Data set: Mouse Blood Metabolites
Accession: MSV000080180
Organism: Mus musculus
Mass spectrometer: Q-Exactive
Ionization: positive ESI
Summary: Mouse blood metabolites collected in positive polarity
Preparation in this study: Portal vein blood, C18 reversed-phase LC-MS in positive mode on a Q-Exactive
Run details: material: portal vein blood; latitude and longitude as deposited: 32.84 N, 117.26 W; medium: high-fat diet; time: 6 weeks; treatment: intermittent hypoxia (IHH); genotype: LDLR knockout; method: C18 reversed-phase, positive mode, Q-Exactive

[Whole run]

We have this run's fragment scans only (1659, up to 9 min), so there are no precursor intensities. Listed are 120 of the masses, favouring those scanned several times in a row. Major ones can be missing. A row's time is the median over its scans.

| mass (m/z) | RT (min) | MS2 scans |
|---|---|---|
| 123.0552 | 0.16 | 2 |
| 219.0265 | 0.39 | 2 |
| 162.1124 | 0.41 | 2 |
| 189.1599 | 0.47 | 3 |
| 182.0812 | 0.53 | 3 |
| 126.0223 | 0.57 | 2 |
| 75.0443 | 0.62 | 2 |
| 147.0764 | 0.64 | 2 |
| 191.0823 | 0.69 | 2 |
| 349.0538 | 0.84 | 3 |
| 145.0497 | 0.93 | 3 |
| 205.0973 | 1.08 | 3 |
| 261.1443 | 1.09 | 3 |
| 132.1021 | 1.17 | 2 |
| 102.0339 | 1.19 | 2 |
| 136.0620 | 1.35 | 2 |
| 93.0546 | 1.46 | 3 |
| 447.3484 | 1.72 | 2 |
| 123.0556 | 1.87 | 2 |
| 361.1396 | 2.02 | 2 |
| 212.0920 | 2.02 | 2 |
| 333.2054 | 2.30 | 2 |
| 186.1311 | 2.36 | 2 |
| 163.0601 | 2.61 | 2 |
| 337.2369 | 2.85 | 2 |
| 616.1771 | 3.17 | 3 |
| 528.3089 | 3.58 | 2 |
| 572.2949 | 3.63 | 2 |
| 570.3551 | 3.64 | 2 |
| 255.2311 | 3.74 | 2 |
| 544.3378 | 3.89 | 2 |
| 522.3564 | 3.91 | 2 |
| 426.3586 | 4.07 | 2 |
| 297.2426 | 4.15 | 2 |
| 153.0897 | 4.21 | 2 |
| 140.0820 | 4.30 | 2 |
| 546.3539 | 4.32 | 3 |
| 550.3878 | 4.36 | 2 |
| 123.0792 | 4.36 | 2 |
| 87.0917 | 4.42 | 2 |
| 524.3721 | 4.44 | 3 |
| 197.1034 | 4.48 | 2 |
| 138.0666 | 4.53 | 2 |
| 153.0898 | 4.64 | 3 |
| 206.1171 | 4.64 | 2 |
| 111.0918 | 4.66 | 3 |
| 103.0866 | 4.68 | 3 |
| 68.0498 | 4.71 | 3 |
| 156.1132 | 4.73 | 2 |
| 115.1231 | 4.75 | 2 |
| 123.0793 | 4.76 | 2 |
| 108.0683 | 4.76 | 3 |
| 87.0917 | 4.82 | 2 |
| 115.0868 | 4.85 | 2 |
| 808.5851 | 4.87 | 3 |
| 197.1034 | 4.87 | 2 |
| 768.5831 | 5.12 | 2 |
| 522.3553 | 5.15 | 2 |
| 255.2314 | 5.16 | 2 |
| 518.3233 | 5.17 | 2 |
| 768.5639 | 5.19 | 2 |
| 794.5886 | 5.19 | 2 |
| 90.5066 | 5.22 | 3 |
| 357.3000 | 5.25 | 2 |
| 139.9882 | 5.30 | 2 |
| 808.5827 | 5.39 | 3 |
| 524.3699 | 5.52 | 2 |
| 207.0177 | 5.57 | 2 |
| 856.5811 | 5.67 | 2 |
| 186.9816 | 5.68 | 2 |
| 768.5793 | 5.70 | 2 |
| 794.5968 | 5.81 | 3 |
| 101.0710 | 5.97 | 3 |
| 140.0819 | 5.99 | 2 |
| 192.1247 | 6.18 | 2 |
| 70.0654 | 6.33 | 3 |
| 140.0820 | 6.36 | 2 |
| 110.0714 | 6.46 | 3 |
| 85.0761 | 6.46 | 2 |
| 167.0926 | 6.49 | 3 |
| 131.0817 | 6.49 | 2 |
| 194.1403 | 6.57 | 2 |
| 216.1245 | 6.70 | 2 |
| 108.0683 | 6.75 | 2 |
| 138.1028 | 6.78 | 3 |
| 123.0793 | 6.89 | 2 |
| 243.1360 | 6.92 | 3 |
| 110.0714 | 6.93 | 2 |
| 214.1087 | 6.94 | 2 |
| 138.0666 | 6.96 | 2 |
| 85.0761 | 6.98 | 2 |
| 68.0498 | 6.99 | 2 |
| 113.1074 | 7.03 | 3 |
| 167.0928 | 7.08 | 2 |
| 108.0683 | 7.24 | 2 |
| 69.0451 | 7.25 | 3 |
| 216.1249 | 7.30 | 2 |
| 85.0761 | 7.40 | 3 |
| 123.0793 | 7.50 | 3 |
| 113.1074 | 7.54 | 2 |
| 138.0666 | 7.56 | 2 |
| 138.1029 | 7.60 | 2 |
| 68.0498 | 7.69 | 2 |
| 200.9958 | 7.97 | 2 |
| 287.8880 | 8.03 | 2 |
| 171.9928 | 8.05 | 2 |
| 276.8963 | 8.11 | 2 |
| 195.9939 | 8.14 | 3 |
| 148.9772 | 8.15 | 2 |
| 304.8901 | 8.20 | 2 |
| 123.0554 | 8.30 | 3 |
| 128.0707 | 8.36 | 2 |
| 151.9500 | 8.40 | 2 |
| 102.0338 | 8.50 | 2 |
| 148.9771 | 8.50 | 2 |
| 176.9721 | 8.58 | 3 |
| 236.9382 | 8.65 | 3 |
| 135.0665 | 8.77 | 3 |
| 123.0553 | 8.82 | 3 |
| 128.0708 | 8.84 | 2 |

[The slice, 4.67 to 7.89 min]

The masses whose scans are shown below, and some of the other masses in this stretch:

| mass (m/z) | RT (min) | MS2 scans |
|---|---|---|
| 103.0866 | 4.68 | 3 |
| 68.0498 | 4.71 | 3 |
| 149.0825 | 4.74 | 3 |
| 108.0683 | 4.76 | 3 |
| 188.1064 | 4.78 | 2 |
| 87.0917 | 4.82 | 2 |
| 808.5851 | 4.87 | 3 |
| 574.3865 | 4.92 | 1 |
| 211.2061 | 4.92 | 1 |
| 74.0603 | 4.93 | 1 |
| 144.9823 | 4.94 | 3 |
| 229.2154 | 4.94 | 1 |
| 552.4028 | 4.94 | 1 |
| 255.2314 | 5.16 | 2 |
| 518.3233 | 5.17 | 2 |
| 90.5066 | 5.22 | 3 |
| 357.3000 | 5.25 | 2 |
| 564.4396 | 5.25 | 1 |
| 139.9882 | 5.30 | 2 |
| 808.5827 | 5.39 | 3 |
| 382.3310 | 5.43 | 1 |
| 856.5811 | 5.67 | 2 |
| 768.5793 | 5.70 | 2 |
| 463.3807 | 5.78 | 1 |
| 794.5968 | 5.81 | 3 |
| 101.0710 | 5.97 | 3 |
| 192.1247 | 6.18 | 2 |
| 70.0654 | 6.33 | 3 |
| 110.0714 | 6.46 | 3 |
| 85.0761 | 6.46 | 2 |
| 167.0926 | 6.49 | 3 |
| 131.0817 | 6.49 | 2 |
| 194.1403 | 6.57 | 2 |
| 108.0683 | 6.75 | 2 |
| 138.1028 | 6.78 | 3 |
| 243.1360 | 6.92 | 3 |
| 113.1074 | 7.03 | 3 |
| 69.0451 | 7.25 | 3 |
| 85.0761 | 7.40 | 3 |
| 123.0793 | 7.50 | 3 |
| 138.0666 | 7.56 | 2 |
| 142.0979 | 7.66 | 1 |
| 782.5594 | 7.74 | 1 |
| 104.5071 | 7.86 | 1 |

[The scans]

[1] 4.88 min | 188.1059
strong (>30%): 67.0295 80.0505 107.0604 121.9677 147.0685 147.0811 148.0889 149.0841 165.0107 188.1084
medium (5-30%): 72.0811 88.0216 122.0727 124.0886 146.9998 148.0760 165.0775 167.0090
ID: Fragments with one fitting formula: 80.0505 C5H6N+, 72.0811 C4H10N+.

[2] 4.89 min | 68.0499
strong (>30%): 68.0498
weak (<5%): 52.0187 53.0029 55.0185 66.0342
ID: Ion C4H6N+, likely [M+H]+ of C4H5N; structure open.

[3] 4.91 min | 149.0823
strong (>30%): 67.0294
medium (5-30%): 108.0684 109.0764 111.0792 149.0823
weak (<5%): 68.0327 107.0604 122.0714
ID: Ion C7H9N4+, likely [M+H]+ of C7H8N4; structure open. (p = 0.79).
Ranked candidates for C7H8N4 [M+H]+: 0.40 (2,6-dimethylpyrimidin-4-yl)cyanamide, Cc1cc(NC#N)nc(C)n1 | 0.14 (4,6-Dimethylpyrimidin-2-yl)cyanamide, Cc1cc(C)nc(NC#N)n1 | 0.10 5,7-dimethyl-[1,2,4]triazolo[1,5-a]pyrimidine, Cc1cc(C)n2ncnc2n1 | 0.36 none of these
Peak assignments: m/z 67.0294 C3H3N2+ loss of C4H6N2 | m/z 107.0604 C6H7N2+ loss of CH2N2 | m/z 109.0764 C6H9N2+ loss of CN2 | m/z 122.0714 C6H8N3+ loss of HCN | m/z 149.0823 C7H9N4+ (precursor)

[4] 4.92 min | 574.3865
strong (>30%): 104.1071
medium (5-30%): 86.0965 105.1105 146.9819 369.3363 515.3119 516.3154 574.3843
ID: Probably PC O-20:0, C28H58NO7P, as [M+Na]+. Another ion of the same compound would help confirm this. (p = 0.72).
Peak assignments: m/z 86.0965 C5H12N+ | m/z 104.1071 C5H14NO+ | m/z 146.9819 C2H5NaO4P+ | m/z 369.3363 C23H45O3+ | m/z 515.3119 C25H49NaO7P+ loss of C3H9N | m/z 574.3843 C28H58NNaO7P+ (precursor)

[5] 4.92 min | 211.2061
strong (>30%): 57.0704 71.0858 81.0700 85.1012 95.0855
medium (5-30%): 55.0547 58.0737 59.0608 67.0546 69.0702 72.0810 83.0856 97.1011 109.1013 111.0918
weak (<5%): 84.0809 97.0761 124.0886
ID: [M+H-H2O]+ of C14H28O2; a weak lead is Myristic acid, CCCCCCCCCCCCCC(=O)O or something close to it. (p = 0.53).
Peak assignments: m/z 55.0547 C4H7+ | m/z 57.0704 C4H9+ | m/z 67.0546 C5H7+ | m/z 69.0702 C5H9+ | m/z 71.0858 C5H11+ | m/z 81.0700 C6H9+ | m/z 83.0856 C6H11+ | m/z 85.1012 C6H13+ | m/z 95.0855 C7H11+ | m/z 97.1011 C7H13+ | m/z 109.1013 C8H13+

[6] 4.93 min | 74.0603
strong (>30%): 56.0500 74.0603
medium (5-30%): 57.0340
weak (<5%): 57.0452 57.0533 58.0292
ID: Ion C3H8NO+, likely [M+H]+ of C3H7NO; structure open. (p = 0.96).
Ranked candidates for C3H7NO [M+H]+: 0.24 Aminoacetone, CC(=O)CN | 0.06 Acetone oxime, CC(C)=NO | 0.03 N-Methylacetamide, CNC(C)=O | 0.03 3-Aminopropanal, NCCC=O | 0.64 none of these
Peak assignments: m/z 56.0500 C3H6N+ loss of H2O | m/z 57.0340 C3H5O+ loss of NH3 | m/z 58.0292 C2H4NO+ loss of CH4 | m/z 74.0603 C3H8NO+ (precursor)

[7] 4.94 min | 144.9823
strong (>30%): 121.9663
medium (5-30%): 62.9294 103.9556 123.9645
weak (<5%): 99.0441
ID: Likely inorganic or metal-containing ion. (p = 0.80)

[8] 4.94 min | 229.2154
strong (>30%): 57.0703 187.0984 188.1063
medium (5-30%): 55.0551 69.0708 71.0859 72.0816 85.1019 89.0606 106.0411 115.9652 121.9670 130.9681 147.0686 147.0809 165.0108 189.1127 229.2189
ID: Comes out with scan 5, and together they fit one molecule, C14H28O2, as [M+H-H2O]+ there and [M+H]+ here. The ion is then C14H29O2+.

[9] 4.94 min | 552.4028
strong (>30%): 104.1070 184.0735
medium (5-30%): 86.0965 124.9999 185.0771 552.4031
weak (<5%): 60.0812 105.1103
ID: Appears at about the same time as scan 4, and the two masses fit one molecule, C28H58NO7P, as [M+Na]+ there and [M+H]+ here. lysophosphatidylcholine; LPC 20:0; C28H58NO7P; [M+H]+.
Peak assignments: m/z 60.0812 C3H10N+ | m/z 86.0965 C5H12N+ | m/z 104.1070 C5H14NO+ | m/z 124.9999 C2H6O4P+ | m/z 184.0735 C5H15NO4P+ | m/z 552.4031 C28H59NO7P+ (precursor)

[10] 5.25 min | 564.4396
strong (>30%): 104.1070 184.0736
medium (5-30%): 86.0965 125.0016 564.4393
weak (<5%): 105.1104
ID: Ion C30H63NO6P+, likely [M+H]+ of C30H62NO6P; structure open. (p = 0.94). Class: Glycerophospholipids.
Peak assignments: m/z 86.0965 C5H12N+ | m/z 104.1070 C5H14NO+ | m/z 184.0736 C5H15NO4P+ | m/z 564.4393 C30H63NO6P+ (precursor)

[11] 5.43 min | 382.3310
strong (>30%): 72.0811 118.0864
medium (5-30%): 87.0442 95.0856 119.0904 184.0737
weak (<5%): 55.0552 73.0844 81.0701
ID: Tentatively the lipid FA 18:1 amide of valine (C23H43NO3, [M+H]+). (p = 0.60).
Peak assignments: m/z 55.0552 C4H7+ | m/z 72.0811 C4H10N+ | m/z 81.0701 C6H9+ | m/z 87.0442 C4H7O2+ | m/z 95.0856 C7H11+ | m/z 118.0864 C5H12NO2+

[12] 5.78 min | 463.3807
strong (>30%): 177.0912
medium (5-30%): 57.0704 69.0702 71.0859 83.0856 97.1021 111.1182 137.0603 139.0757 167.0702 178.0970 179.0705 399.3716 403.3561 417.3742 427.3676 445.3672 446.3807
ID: Ion C29H51O4+, likely [M+H]+ of C29H50O4; structure open. (p = 0.85).
Ranked candidates for C29H50O4 [M+H]+: 0.12 CC1=C(C)C(=O)C2(CCC(C)(O)CCCC(C)CCCC(C)CCCC(C)C)OC2(C)C1=O | 0.08 Alpha-Tocospiro A, CC(=O)C1(O)C(C)=C(C)C(=O)C12CCC(C)(CCCC(C)CCCC(C)CCCC(C)C)O2 | 0.08 CC1=C(CCC(C)(O)CCCC(C)CCCC(C)CCCC(C)C)C(=O)C2(C)OC2(C)C1=O | 0.06 CC(=O)C12OC(C)(CCCC(C)CCCC(C)CCCC(C)C)CCC1(O)C(=O)C(C)=C2C | 0.04 CC1=C(C)C(=O)C2(CCC(C)(CCCC(C)CCCC(C)CCCC(C)C)O2)C(C)(O)C1=O | 0.62 none of these
Peak assignments: m/z 57.0704 C4H9+ | m/z 69.0702 C5H9+ | m/z 71.0859 C5H11+ | m/z 83.0856 C6H11+ | m/z 97.1021 C7H13+ | m/z 137.0603 C8H9O2+ | m/z 139.0757 C8H11O2+ | m/z 167.0702 C9H11O3+ | m/z 177.0912 C11H13O2+ | m/z 179.0705 C10H11O3+ | m/z 403.3561 C27H47O2+ loss of C2H4O2 | m/z 417.3742 C28H49O2+ loss of CH2O2 | m/z 445.3672 C29H49O3+ loss of H2O

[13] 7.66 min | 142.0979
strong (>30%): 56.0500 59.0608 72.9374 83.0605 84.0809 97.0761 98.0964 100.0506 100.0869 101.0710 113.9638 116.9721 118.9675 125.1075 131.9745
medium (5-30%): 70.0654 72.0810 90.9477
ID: The ion is C6H12N3O+. (p = 0.95).
Peak assignments: m/z 56.0500 C3H6N+ loss of C3H6N2O | m/z 59.0608 C2H7N2+ loss of C4H5NO | m/z 70.0654 C4H8N+ loss of C2H4N2O | m/z 72.0810 C4H10N+ loss of C2H2N2O | m/z 83.0605 C4H7N2+ loss of C2H5NO | m/z 84.0809 C5H10N+ loss of CH2N2O | m/z 97.0761 C5H9N2+ loss of CH3NO | m/z 100.0506 C3H6N3O+ loss of C3H6 | m/z 100.0869 C4H10N3+ loss of C2H2O | m/z 101.0710 C4H9N2O+ loss of C2H3N

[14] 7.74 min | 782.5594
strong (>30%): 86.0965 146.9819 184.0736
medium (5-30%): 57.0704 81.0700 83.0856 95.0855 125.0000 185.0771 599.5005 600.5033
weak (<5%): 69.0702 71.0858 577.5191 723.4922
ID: Fragments with one fitting formula: 95.0855 C7H11+, 86.0965 C5H12N+, 83.0856 C6H11+, 81.0700 C6H9+, 57.0704 C4H9+.

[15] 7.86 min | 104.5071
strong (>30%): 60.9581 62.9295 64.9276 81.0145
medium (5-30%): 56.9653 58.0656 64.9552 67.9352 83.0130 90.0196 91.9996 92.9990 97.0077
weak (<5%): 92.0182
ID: Unknown.

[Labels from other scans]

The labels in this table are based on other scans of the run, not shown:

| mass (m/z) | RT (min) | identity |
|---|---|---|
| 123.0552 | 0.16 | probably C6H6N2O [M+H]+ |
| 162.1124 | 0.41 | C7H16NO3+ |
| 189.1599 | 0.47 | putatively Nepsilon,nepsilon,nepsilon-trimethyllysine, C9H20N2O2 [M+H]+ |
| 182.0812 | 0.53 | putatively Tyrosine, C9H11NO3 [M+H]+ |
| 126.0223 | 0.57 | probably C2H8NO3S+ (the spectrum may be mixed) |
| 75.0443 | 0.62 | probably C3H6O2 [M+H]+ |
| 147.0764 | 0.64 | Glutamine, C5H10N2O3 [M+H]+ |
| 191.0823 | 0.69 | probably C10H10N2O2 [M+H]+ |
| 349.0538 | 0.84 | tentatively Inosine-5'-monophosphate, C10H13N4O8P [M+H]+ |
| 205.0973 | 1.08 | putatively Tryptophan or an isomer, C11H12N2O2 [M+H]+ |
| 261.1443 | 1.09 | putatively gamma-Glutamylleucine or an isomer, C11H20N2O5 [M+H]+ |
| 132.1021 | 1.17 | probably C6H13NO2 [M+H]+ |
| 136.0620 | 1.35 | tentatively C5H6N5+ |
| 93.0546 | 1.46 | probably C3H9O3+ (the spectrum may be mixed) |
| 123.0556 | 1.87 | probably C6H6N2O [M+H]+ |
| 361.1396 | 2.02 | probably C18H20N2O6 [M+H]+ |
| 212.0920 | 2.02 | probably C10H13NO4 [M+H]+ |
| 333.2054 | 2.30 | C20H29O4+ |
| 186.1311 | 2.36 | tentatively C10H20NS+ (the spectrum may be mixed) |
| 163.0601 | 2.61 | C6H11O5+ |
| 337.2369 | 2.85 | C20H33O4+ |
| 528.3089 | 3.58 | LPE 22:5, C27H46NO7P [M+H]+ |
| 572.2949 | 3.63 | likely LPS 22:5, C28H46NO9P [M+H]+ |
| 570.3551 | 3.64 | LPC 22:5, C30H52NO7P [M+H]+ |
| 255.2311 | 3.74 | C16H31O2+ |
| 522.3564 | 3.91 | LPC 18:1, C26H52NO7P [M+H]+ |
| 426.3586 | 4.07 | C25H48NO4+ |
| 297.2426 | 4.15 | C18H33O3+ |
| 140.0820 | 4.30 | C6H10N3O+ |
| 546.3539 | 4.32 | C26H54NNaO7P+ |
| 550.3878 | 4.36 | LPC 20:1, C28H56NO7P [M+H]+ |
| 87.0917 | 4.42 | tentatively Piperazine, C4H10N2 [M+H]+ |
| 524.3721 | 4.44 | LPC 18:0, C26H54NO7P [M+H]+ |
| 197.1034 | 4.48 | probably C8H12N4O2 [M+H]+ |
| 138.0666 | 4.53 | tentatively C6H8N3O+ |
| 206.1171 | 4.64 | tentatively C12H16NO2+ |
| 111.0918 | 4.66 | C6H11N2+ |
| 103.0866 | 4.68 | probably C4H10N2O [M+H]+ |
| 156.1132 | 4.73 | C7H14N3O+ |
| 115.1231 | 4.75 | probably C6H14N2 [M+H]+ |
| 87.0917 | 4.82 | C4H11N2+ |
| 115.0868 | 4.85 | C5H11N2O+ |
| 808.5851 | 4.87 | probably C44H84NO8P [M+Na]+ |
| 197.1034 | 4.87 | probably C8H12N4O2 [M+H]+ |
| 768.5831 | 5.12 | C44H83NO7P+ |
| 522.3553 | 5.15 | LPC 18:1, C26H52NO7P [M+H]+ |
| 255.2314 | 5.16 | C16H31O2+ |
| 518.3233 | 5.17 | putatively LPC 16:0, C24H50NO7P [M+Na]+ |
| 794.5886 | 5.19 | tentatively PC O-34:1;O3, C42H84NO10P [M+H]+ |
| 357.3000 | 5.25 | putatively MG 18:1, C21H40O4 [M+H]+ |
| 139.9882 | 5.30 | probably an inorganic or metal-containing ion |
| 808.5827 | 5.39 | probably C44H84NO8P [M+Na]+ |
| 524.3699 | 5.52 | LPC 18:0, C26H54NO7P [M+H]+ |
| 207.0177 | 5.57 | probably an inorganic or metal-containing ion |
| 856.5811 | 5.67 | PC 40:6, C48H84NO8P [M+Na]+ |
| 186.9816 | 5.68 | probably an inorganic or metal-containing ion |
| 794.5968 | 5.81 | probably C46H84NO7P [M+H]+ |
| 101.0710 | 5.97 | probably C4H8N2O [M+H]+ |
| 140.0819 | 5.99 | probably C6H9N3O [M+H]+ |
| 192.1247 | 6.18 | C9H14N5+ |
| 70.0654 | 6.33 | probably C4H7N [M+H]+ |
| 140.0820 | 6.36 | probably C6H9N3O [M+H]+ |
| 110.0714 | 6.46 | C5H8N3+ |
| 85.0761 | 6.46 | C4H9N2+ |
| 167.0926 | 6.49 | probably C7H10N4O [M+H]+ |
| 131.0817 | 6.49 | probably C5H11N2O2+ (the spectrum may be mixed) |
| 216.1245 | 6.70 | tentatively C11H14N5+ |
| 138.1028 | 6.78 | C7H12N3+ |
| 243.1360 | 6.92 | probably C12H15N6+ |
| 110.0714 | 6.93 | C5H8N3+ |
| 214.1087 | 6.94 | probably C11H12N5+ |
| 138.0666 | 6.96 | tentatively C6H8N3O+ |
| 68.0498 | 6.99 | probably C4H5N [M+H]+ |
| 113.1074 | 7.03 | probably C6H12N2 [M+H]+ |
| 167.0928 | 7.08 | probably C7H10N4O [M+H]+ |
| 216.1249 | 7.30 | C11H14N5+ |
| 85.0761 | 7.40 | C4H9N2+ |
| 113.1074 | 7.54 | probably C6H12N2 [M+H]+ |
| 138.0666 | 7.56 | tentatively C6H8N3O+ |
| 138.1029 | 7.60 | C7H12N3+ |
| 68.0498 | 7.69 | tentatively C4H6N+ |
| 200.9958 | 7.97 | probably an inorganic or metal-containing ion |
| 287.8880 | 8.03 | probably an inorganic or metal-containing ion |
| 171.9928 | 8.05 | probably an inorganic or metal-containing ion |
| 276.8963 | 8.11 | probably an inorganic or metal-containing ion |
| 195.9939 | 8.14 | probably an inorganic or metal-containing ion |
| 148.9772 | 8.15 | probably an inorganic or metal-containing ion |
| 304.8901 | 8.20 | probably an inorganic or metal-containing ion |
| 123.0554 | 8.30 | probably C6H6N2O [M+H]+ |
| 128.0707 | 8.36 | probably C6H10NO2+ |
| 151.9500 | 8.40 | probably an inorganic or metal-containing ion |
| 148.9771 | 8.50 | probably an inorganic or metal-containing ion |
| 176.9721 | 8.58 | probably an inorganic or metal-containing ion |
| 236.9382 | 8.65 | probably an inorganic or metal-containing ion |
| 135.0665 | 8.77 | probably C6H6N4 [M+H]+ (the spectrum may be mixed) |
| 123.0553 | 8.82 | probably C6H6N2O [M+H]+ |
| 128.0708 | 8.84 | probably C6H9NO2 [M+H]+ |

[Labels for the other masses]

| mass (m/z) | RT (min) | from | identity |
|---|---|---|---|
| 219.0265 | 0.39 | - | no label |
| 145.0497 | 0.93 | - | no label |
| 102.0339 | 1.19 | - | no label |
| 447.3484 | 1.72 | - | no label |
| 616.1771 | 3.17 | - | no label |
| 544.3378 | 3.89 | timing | probably [M+Na]+ of the molecule that gives 522.3564 (LPC 18:1) |
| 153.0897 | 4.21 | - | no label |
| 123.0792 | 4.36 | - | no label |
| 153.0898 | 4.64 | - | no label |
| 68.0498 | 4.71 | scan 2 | probably C4H5N [M+H]+ |
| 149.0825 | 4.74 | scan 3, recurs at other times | probably C7H8N4 [M+H]+ (perhaps background, or a peak's tail) |
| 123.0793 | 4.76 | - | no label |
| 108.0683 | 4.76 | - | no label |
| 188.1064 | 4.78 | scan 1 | no label |
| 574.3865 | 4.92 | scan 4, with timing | probably [M+Na]+ of the molecule that gives 552.4028 (LPC 20:0) |
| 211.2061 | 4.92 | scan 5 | tentatively Myristic acid or an isomer, C14H28O2 [M+H-H2O]+ |
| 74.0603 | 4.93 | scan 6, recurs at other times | probably C3H7NO [M+H]+ (perhaps background, or a peak's tail) |
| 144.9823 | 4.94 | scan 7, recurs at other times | probably an inorganic or metal-containing ion (perhaps background, or a peak's tail) |
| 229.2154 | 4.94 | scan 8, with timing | probably [M+H]+ of the molecule that gives 211.2061 (tentatively Myristic acid or an isomer) |
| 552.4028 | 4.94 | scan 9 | LPC 20:0, C28H58NO7P [M+H]+ |
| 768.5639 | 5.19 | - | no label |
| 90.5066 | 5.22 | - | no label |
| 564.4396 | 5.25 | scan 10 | probably C30H62NO6P [M+H]+ |
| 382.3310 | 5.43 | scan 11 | tentatively FA 18:1 amide of valine, C23H43NO3 [M+H]+ |
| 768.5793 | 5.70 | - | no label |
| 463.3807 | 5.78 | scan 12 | probably C29H50O4 [M+H]+ |
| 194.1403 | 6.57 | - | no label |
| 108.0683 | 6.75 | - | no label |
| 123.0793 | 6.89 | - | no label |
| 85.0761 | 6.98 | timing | probably [M+NH4]+ of the molecule that gives 68.0498 (C4H5N) |
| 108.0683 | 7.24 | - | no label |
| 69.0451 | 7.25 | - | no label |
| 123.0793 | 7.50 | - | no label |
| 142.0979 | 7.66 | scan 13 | C6H12N3O+ |
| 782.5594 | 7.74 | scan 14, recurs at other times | no label (perhaps background, or a peak's tail) |
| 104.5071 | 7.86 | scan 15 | no label |
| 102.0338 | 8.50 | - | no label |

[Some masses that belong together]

- At 3.91 min, 2 masses probably come from one molecule, LPC 18:1 (C26H52NO7P): 522.3564 [M+H]+ and 544.3378 [M+Na]+.
- At 4.92 min, 2 masses probably come from one molecule, tentatively Myristic acid or an isomer (C14H28O2): 211.2061 [M+H-H2O]+ and 229.2154 [M+H]+.
- At 4.94 min, 2 masses probably come from one molecule, LPC 20:0 (C28H58NO7P): 552.4028 [M+H]+ and 574.3865 [M+Na]+.
- At 6.99 min, 2 masses probably come from one molecule, C4H5N: 68.0498 [M+H]+ and 85.0761 [M+NH4]+.